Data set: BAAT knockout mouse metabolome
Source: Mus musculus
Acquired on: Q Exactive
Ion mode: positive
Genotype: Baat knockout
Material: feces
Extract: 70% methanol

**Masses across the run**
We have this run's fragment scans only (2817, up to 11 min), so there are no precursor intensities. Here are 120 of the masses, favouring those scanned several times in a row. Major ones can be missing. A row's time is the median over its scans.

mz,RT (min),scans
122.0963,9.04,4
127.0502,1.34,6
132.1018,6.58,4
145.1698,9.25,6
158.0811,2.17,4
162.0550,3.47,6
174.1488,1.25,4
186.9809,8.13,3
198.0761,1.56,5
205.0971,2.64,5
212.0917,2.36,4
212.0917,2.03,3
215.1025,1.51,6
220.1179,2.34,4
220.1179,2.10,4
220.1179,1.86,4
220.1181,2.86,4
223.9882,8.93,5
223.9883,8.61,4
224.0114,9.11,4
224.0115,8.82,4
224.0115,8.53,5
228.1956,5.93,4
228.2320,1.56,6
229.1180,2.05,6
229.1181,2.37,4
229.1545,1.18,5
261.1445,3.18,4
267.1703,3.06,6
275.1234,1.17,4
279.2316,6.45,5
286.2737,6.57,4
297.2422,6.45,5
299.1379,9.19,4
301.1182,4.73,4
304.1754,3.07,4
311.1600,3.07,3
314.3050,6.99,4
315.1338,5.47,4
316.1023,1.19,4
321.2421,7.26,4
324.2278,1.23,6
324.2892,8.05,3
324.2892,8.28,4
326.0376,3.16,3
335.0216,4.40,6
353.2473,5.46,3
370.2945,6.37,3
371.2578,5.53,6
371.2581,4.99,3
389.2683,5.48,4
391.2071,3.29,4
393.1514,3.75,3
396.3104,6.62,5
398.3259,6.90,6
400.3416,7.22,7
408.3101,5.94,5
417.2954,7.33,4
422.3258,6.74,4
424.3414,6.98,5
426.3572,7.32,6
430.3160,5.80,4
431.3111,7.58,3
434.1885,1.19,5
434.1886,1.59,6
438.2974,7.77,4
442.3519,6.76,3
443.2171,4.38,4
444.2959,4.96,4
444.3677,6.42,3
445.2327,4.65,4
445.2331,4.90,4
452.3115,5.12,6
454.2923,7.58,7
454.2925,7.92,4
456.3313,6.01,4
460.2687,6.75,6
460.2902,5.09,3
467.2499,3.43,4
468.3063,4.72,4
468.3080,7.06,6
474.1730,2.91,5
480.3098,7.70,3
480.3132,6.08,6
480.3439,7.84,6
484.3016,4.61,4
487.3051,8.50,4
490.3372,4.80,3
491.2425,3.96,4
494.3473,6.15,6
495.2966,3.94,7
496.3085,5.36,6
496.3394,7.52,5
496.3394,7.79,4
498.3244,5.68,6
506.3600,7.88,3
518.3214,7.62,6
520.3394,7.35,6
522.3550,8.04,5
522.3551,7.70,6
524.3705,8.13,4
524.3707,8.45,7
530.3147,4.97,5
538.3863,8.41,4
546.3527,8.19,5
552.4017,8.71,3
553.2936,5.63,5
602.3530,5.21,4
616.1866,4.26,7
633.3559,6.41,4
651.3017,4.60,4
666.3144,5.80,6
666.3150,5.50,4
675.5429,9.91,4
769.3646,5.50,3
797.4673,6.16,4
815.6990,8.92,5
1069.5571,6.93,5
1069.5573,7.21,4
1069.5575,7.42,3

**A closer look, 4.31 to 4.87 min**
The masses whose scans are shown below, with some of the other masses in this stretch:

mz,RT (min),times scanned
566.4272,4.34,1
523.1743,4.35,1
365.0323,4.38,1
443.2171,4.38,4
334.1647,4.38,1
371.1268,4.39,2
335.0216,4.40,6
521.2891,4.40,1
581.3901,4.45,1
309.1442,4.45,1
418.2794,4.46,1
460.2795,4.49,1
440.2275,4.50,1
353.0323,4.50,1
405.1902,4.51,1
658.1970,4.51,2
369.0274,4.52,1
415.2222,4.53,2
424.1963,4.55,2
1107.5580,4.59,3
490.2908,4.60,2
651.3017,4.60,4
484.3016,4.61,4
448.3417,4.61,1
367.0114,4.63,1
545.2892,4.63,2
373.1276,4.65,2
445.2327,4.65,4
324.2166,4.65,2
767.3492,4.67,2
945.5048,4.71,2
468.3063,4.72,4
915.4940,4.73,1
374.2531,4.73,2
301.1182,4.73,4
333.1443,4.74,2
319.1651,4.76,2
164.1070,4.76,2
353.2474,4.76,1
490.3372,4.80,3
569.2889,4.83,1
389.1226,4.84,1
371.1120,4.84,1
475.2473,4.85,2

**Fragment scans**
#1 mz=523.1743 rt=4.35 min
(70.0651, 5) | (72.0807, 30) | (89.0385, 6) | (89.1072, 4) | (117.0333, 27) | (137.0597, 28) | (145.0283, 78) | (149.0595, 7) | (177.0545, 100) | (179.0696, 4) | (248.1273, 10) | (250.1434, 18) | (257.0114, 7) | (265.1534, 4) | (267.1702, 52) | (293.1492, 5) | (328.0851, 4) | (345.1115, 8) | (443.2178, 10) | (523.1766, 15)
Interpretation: C24H31N2O9S+; most likely C24H30N2O9S as [M+H]+. No structure assigned. Likely class: Cinnamic acids and derivatives.
Structure candidates for C24H30N2O9S [M+H]+, most likely first:
  COc1cc(CCC(=O)NCCCCNC(=O)C=Cc2ccc(OS(=O)(=O)O)c(OC)c2)ccc1O (in silico): 0.18
  something else: 0.82
Assigned peaks:
  m/z 70.0651 C4H8N+
  m/z 72.0807 C4H10N+
  m/z 89.0385 C7H5+
  m/z 117.0333 C8H5O+
  m/z 137.0597 C8H9O2+
  m/z 145.0283 C9H5O2+
  m/z 149.0595 C9H9O2+
  m/z 177.0545 C10H9O3+
  m/z 179.0696 C10H11O3+
  m/z 248.1273 C14H18NO3+
  m/z 250.1434 C14H20NO3+
  m/z 257.0114 C10H9O6S+
  m/z 267.1702 C14H23N2O3+
  m/z 293.1492 C15H21N2O4+
  m/z 328.0851 C14H18NO6S+
  m/z 443.2178 C24H31N2O6+ loss of SO3
  m/z 523.1766 C24H31N2O9S+ precursor

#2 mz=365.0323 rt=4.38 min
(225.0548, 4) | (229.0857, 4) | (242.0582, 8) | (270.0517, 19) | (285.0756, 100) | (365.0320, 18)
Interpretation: C16H13O8S+; most likely C16H12O8S as [M+H]+. No structure assigned.
Structure candidates for C16H12O8S [M+H]+, most likely first:
  COc1ccc(-c2coc3cc(O)ccc3c2=O)cc1OS(=O)(=O)O (in silico): 0.06
  COc1cc(-c2coc3cc(O)ccc3c2=O)ccc1OS(=O)(=O)O (in silico): 0.04
  COc1ccc(-c2coc3cc(OS(=O)(=O)O)ccc3c2=O)cc1O (in silico): 0.03
  something else: 0.87
Assigned peaks:
  m/z 229.0857 C14H13O3+
  m/z 270.0517 C15H10O5+•
  m/z 285.0756 C16H13O5+ loss of SO3
  m/z 365.0320 C16H13O8S+ precursor

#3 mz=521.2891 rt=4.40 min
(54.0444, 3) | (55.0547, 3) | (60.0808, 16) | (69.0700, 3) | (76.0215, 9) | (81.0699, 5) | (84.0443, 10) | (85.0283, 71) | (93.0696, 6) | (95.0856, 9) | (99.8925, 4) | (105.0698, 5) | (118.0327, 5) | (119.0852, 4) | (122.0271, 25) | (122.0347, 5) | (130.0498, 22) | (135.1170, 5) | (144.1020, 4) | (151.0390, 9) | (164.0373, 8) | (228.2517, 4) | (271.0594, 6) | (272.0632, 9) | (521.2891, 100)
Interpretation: Fragments with one fitting formula: 144.1020 C7H14NO2+, 135.1170 C10H15+, 130.0498 C5H8NO3+, 122.0347 C5H4N3O+, 119.0852 C9H11+, 105.0698 C8H9+, 95.0856 C7H11+, 93.0696 C7H9+, 85.0283 C4H5O2+, 84.0443 C4H6NO+, 81.0699 C6H9+, 60.0808 C3H10N+. Possible markers: 85.0283 (the acylcarnitine marker). Ranked ion formulas (unconfirmed): C24H45N2O8S+ 0.21.

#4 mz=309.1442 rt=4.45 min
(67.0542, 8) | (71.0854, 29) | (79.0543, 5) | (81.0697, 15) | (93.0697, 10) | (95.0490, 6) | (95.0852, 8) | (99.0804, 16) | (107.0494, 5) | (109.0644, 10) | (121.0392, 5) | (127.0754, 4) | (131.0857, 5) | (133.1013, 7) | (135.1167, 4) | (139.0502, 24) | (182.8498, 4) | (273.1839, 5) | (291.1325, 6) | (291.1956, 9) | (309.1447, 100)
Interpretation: C15H21N2O5+; most likely C15H20N2O5 as [M+H]+. No structure assigned.
Assigned peaks:
  m/z 67.0542 C5H7+
  m/z 71.0854 C5H11+
  m/z 79.0543 C6H7+
  m/z 81.0697 C6H9+
  m/z 93.0697 C7H9+
  m/z 95.0490 C6H7O+
  m/z 95.0852 C7H11+
  m/z 99.0804 C6H11O+
  m/z 107.0494 C7H7O+
  m/z 109.0644 C7H9O+
  m/z 121.0392 C6H5N2O+
  m/z 127.0754 C7H11O2+
  m/z 131.0857 C10H11+
  m/z 133.1013 C10H13+
  m/z 135.1167 C10H15+
  m/z 139.0502 C6H7N2O2+
  m/z 309.1447 C15H21N2O5+ precursor

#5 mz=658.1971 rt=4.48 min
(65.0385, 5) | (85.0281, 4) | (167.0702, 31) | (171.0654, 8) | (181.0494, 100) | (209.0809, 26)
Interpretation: Tentative composition C28H36NO17+.
Assigned peaks:
  m/z 65.0385 C5H5+
  m/z 167.0702 C9H11O3+
  m/z 171.0654 C8H11O4+
  m/z 181.0494 C9H9O4+
  m/z 209.0809 C11H13O4+

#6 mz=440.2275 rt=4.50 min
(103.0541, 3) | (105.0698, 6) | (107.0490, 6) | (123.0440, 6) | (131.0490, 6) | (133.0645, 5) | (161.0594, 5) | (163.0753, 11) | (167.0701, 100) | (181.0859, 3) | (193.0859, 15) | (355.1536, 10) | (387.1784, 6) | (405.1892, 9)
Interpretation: Tentatively 5,5'-Dimethoxysecoisolariciresinol, COc1cc(CC(CO)C(CO)Cc2cc(OC)c(O)c(OC)c2)cc(OC)c1O (C22H30O8, [M+NH4]+).
Structure candidates for C22H30O8 [M+NH4]+, most likely first:
  5,5'-Dimethoxysecoisolariciresinol, COc1cc(CC(CO)C(CO)Cc2cc(OC)c(O)c(OC)c2)cc(OC)c1O: 0.53
  something else: 0.47
Assigned peaks:
  m/z 105.0698 C8H9+
  m/z 107.0490 C7H7O+
  m/z 123.0440 C7H7O2+
  m/z 131.0490 C9H7O+
  m/z 133.0645 C9H9O+
  m/z 161.0594 C10H9O2+
  m/z 163.0753 C10H11O2+
  m/z 167.0701 C9H11O3+
  m/z 193.0859 C11H13O3+
  m/z 355.1536 C21H23O5+
  m/z 405.1892 C22H29O7+ loss of H2O + NH3

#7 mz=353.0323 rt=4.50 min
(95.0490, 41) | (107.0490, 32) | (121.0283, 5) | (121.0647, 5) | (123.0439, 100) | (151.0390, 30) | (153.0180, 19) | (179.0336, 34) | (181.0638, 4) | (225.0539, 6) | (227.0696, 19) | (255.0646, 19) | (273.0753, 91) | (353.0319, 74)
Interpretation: C15H13O8S+; most likely C15H12O8S as [M+H]+. No structure assigned.
Assigned peaks:
  m/z 95.0490 C6H7O+
  m/z 107.0490 C7H7O+
  m/z 121.0283 C7H5O2+
  m/z 121.0647 C8H9O+
  m/z 123.0439 C7H7O2+
  m/z 151.0390 C8H7O3+
  m/z 153.0180 C7H5O4+
  m/z 179.0336 C9H7O4+
  m/z 181.0638 C13H9O+
  m/z 225.0539 C14H9O3+
  m/z 227.0696 C14H11O3+
  m/z 255.0646 C15H11O4+ loss of H2O4S
  m/z 273.0753 C15H13O5+ loss of SO3
  m/z 353.0319 C15H13O8S+ precursor

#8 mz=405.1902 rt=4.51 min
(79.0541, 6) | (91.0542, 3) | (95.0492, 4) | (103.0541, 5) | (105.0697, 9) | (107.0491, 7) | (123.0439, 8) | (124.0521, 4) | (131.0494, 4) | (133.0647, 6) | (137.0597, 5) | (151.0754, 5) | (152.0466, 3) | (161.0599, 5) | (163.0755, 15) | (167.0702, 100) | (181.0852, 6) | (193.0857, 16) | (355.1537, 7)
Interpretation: Appears at about the same time as scan 6, and together they fit one molecule, C22H30O8, as [M+NH4]+ there and [M+H-H2O]+ here. The ion is then C22H29O7+.
Assigned peaks:
  m/z 79.0541 C6H7+
  m/z 103.0541 C8H7+
  m/z 105.0697 C8H9+
  m/z 107.0491 C7H7O+
  m/z 123.0439 C7H7O2+
  m/z 131.0494 C9H7O+
  m/z 133.0647 C9H9O+
  m/z 137.0597 C8H9O2+
  m/z 151.0754 C9H11O2+
  m/z 161.0599 C10H9O2+
  m/z 163.0755 C10H11O2+
  m/z 167.0702 C9H11O3+
  m/z 181.0852 C10H13O3+
  m/z 193.0857 C11H13O3+
  m/z 355.1537 C21H23O5+

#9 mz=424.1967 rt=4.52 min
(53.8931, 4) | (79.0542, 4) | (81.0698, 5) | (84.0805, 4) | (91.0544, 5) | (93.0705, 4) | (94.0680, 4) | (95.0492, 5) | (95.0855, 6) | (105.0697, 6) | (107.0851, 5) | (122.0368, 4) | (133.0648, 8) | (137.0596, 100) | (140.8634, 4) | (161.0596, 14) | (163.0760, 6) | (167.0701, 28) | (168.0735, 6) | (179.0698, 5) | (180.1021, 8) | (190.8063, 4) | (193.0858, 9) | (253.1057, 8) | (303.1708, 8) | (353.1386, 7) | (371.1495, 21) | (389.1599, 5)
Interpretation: C21H30NO8+; most likely C21H26O8 as [M+NH4]+. No structure assigned.
Assigned peaks:
  m/z 79.0542 C6H7+
  m/z 81.0698 C6H9+
  m/z 91.0544 C7H7+
  m/z 93.0705 C7H9+
  m/z 95.0492 C6H7O+
  m/z 95.0855 C7H11+
  m/z 105.0697 C8H9+
  m/z 107.0851 C8H11+
  m/z 133.0648 C9H9O+
  m/z 137.0596 C8H9O2+
  m/z 161.0596 C10H9O2+
  m/z 163.0760 C10H11O2+
  m/z 167.0701 C9H11O3+
  m/z 179.0698 C10H11O3+
  m/z 180.1021 C10H14NO2+
  m/z 193.0858 C11H13O3+
  m/z 353.1386 C21H21O5+
  m/z 371.1495 C21H23O6+ loss of 2 H2O + NH3
  m/z 389.1599 C21H25O7+ loss of H2O + NH3

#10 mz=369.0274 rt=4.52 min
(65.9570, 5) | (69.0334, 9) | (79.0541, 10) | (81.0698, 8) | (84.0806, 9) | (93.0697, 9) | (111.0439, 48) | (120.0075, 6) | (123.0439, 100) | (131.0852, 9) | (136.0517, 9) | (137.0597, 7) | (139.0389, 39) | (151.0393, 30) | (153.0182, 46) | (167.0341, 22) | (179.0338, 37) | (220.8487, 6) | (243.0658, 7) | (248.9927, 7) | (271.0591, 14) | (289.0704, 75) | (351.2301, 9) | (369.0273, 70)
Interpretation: Tentative composition C15H13O9S+.
Assigned peaks:
  m/z 69.0334 C4H5O+
  m/z 79.0541 C6H7+
  m/z 93.0697 C7H9+
  m/z 111.0439 C6H7O2+
  m/z 123.0439 C7H7O2+
  m/z 137.0597 C8H9O2+
  m/z 139.0389 C7H7O3+
  m/z 151.0393 C8H7O3+
  m/z 153.0182 C7H5O4+
  m/z 167.0341 C8H7O4+
  m/z 179.0338 C9H7O4+
  m/z 243.0658 C14H11O4+
  m/z 271.0591 C15H11O5+ loss of H2O4S
  m/z 289.0704 C15H13O6+ loss of SO3
  m/z 369.0273 C15H13O9S+ precursor

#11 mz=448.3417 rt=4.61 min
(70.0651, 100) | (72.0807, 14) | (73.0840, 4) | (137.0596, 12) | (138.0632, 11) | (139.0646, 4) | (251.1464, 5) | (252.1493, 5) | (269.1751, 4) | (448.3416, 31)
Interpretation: Ranked ion formulas (unconfirmed): C27H46NO4+ 0.78. If right, neutral C27H45NO4, [M+H]+. Under C27H46NO4+: assigned product ions: 269.1751 C15H25O4+, 137.0596 C8H9O2+, 72.0807 C4H10N+, 70.0651 C4H8N+.

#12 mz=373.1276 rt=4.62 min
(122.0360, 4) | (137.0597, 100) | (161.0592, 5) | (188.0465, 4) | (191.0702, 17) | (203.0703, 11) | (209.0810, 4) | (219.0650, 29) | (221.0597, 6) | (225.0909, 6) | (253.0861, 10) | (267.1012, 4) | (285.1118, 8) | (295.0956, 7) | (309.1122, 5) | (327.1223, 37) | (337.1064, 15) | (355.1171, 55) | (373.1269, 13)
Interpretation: Composition C20H21O7+; not identified further.
Assigned peaks:
  m/z 137.0597 C8H9O2+
  m/z 161.0592 C10H9O2+
  m/z 191.0702 C11H11O3+
  m/z 203.0703 C12H11O3+
  m/z 219.0650 C12H11O4+
  m/z 221.0597 C15H9O2+
  m/z 225.0909 C15H13O2+
  m/z 253.0861 C16H13O3+
  m/z 267.1012 C17H15O3+
  m/z 285.1118 C17H17O4+ loss of C3H4O3
  m/z 295.0956 C18H15O4+ loss of C2H6O3
  m/z 309.1122 C19H17O4+ loss of CH2O2 + H2O
  m/z 327.1223 C19H19O5+ loss of CH2O2
  m/z 337.1064 C20H17O5+ loss of 2 H2O
  m/z 355.1171 C20H19O6+ loss of H2O
  m/z 373.1269 C20H21O7+ precursor

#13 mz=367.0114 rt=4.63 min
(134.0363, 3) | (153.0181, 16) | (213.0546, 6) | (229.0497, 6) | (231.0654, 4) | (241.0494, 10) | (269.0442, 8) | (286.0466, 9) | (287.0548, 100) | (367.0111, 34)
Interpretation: Composition C15H11O9S+; not identified further.
Assigned peaks:
  m/z 153.0181 C7H5O4+
  m/z 213.0546 C13H9O3+
  m/z 229.0497 C13H9O4+
  m/z 231.0654 C13H11O4+
  m/z 241.0494 C14H9O4+
  m/z 269.0442 C15H9O5+ loss of H2O4S
  m/z 287.0548 C15H11O6+ loss of SO3
  m/z 367.0111 C15H11O9S+ precursor

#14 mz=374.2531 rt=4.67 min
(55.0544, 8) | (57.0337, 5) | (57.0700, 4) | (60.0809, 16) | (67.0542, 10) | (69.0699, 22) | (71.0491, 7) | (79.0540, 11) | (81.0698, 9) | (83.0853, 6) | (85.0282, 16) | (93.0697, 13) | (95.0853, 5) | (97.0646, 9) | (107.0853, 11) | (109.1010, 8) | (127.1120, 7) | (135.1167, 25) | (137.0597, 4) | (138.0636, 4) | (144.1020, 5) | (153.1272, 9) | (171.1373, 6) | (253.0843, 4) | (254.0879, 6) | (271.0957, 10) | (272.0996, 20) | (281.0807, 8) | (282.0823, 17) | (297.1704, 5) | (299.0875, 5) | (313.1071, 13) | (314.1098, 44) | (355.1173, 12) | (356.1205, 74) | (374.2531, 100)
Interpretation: Tentative composition C19H36NO6+.

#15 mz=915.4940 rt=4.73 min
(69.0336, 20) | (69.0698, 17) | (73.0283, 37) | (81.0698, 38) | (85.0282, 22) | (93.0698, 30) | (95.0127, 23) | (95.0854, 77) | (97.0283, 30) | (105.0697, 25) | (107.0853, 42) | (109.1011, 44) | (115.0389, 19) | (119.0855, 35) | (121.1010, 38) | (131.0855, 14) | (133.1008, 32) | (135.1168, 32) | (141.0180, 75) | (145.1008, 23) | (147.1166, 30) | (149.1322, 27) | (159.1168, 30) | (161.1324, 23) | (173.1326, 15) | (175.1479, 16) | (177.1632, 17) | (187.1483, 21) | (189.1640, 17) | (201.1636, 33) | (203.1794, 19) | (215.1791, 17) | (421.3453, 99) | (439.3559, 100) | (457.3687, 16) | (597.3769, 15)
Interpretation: C46H75O18+; most likely C46H74O18 as [M+H]+. No structure assigned.
Assigned peaks:
  m/z 69.0336 C4H5O+
  m/z 69.0698 C5H9+
  m/z 73.0283 C3H5O2+
  m/z 81.0698 C6H9+
  m/z 85.0282 C4H5O2+
  m/z 93.0698 C7H9+
  m/z 95.0127 C5H3O2+
  m/z 95.0854 C7H11+
  m/z 97.0283 C5H5O2+
  m/z 105.0697 C8H9+
  m/z 107.0853 C8H11+
  m/z 109.1011 C8H13+
  m/z 115.0389 C5H7O3+
  m/z 119.0855 C9H11+
  m/z 121.1010 C9H13+
  m/z 131.0855 C10H11+
  m/z 133.1008 C10H13+
  m/z 135.1168 C10H15+
  m/z 141.0180 C6H5O4+
  m/z 145.1008 C11H13+
  m/z 147.1166 C11H15+
  m/z 149.1322 C11H17+
  m/z 159.1168 C12H15+
  m/z 161.1324 C12H17+
  m/z 173.1326 C13H17+
  m/z 175.1479 C13H19+
  m/z 177.1632 C13H21+
  m/z 187.1483 C14H19+
  m/z 189.1640 C14H21+
  m/z 201.1636 C15H21+
  m/z 203.1794 C15H23+
  m/z 215.1791 C16H23+
  m/z 421.3453 C30H45O+
  m/z 439.3559 C30H47O2+
  m/z 457.3687 C30H49O3+
  m/z 597.3769 C36H53O7+

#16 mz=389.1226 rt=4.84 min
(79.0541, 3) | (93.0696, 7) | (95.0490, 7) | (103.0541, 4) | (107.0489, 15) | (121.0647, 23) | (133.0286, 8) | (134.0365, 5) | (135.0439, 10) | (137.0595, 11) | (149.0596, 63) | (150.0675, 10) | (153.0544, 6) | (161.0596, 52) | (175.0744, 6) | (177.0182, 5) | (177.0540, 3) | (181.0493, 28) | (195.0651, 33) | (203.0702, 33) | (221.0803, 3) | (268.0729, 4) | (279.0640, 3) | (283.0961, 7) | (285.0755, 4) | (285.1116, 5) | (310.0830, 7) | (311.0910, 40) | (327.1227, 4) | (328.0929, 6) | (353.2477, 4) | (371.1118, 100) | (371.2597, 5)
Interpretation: Composition C20H21O8+; not identified further.
Assigned peaks:
  m/z 93.0696 C7H9+
  m/z 95.0490 C6H7O+
  m/z 103.0541 C8H7+
  m/z 107.0489 C7H7O+
  m/z 121.0647 C8H9O+
  m/z 133.0286 C8H5O2+
  m/z 135.0439 C8H7O2+
  m/z 137.0595 C8H9O2+
  m/z 149.0596 C9H9O2+
  m/z 153.0544 C8H9O3+
  m/z 161.0596 C10H9O2+
  m/z 175.0744 C11H11O2+
  m/z 177.0182 C9H5O4+
  m/z 181.0493 C9H9O4+
  m/z 195.0651 C10H11O4+
  m/z 203.0702 C12H11O3+
  m/z 283.0961 C17H15O4+
  m/z 285.1116 C17H17O4+
  m/z 311.0910 C18H15O5+ loss of C2H6O3
  m/z 371.1118 C20H19O7+ loss of H2O

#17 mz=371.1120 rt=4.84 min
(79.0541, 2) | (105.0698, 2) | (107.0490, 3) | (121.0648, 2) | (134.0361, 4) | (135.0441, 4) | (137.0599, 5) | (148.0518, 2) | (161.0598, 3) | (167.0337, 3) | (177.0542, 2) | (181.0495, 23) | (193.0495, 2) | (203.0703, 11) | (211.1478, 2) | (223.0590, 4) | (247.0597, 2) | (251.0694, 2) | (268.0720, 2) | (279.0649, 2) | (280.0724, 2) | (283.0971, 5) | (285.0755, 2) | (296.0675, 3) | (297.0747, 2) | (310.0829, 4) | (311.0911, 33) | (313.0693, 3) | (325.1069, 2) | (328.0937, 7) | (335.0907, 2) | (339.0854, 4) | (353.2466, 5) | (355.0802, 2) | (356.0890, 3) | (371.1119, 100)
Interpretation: Composition C20H19O7+; not identified further.
Assigned peaks:
  m/z 79.0541 C6H7+
  m/z 105.0698 C8H9+
  m/z 107.0490 C7H7O+
  m/z 121.0648 C8H9O+
  m/z 134.0361 C8H6O2+•
  m/z 135.0441 C8H7O2+
  m/z 137.0599 C8H9O2+
  m/z 161.0598 C10H9O2+
  m/z 167.0337 C8H7O4+
  m/z 177.0542 C10H9O3+
  m/z 181.0495 C9H9O4+
  m/z 193.0495 C10H9O4+
  m/z 203.0703 C12H11O3+
  m/z 223.0590 C11H11O5+
  m/z 247.0597 C13H11O5+
  m/z 251.0694 C16H11O3+
  m/z 279.0649 C17H11O4+ loss of C3H8O3
  m/z 283.0971 C17H15O4+ loss of C3H4O3
  m/z 285.0755 C16H13O5+ loss of C4H6O2
  m/z 296.0675 C17H12O5+•
  m/z 297.0747 C17H13O5+ loss of C3H6O2
  m/z 310.0829 C18H14O5+•
  m/z 311.0911 C18H15O5+ loss of C2H4O2
  m/z 325.1069 C19H17O5+ loss of CH2O2
  m/z 328.0937 C18H16O6+•
  m/z 335.0907 C20H15O5+ loss of 2 H2O
  m/z 339.0854 C19H15O6+ loss of CH4O
  m/z 355.0802 C19H15O7+ loss of CH4
  m/z 371.1119 C20H19O7+ precursor

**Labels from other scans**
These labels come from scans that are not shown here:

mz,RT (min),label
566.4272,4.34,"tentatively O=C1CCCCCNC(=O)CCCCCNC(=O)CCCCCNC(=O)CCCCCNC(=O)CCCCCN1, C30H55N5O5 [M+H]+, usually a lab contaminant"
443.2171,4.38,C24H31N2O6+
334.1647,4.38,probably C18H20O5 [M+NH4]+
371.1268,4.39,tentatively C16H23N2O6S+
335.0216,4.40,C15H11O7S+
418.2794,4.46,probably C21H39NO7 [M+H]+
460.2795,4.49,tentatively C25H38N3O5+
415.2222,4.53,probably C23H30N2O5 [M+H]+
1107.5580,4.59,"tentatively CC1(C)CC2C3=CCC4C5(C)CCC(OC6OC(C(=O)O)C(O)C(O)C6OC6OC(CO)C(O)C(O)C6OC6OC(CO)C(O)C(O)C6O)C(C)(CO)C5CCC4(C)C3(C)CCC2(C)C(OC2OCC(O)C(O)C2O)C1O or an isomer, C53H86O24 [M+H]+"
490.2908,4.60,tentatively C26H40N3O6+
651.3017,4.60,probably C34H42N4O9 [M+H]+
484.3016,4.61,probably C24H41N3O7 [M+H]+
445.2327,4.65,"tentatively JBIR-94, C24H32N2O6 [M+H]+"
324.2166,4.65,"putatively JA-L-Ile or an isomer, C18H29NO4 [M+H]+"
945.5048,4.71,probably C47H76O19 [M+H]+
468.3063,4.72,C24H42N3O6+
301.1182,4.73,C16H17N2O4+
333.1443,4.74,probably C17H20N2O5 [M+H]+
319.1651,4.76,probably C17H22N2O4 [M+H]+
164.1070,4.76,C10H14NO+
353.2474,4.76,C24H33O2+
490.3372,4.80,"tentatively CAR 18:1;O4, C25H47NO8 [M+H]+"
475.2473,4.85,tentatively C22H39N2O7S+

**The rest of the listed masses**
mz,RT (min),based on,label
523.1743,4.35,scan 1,probably C24H30N2O9S [M+H]+
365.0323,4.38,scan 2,probably C16H12O8S [M+H]+
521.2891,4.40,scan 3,no label
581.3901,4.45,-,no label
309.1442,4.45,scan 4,probably C15H20N2O5 [M+H]+
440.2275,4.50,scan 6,"tentatively 5,5'-Dimethoxysecoisolariciresinol, C22H30O8 [M+NH4]+"
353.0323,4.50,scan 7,probably C15H12O8S [M+H]+
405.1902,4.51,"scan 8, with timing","probably [M+H-H2O]+ of the molecule that gives 440.2275 (tentatively 5,5'-Dimethoxysecoisolariciresinol)"
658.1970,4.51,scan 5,tentatively C28H36NO17+
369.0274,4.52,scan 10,tentatively C15H13O9S+
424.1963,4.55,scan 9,probably C21H26O8 [M+NH4]+
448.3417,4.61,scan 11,no label
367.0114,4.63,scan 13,C15H11O9S+
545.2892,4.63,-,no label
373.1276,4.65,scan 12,C20H21O7+
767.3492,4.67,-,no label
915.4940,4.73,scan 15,probably C46H74O18 [M+H]+
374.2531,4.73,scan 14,tentatively C19H36NO6+
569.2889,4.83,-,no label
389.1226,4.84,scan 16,C20H21O8+
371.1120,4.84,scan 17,C20H19O7+

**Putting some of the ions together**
- At 4.50 min, 2 masses probably come from one molecule, tentatively 5,5'-Dimethoxysecoisolariciresinol (C22H30O8): 440.2275 [M+NH4]+ and 405.1902 [M+H-H2O]+.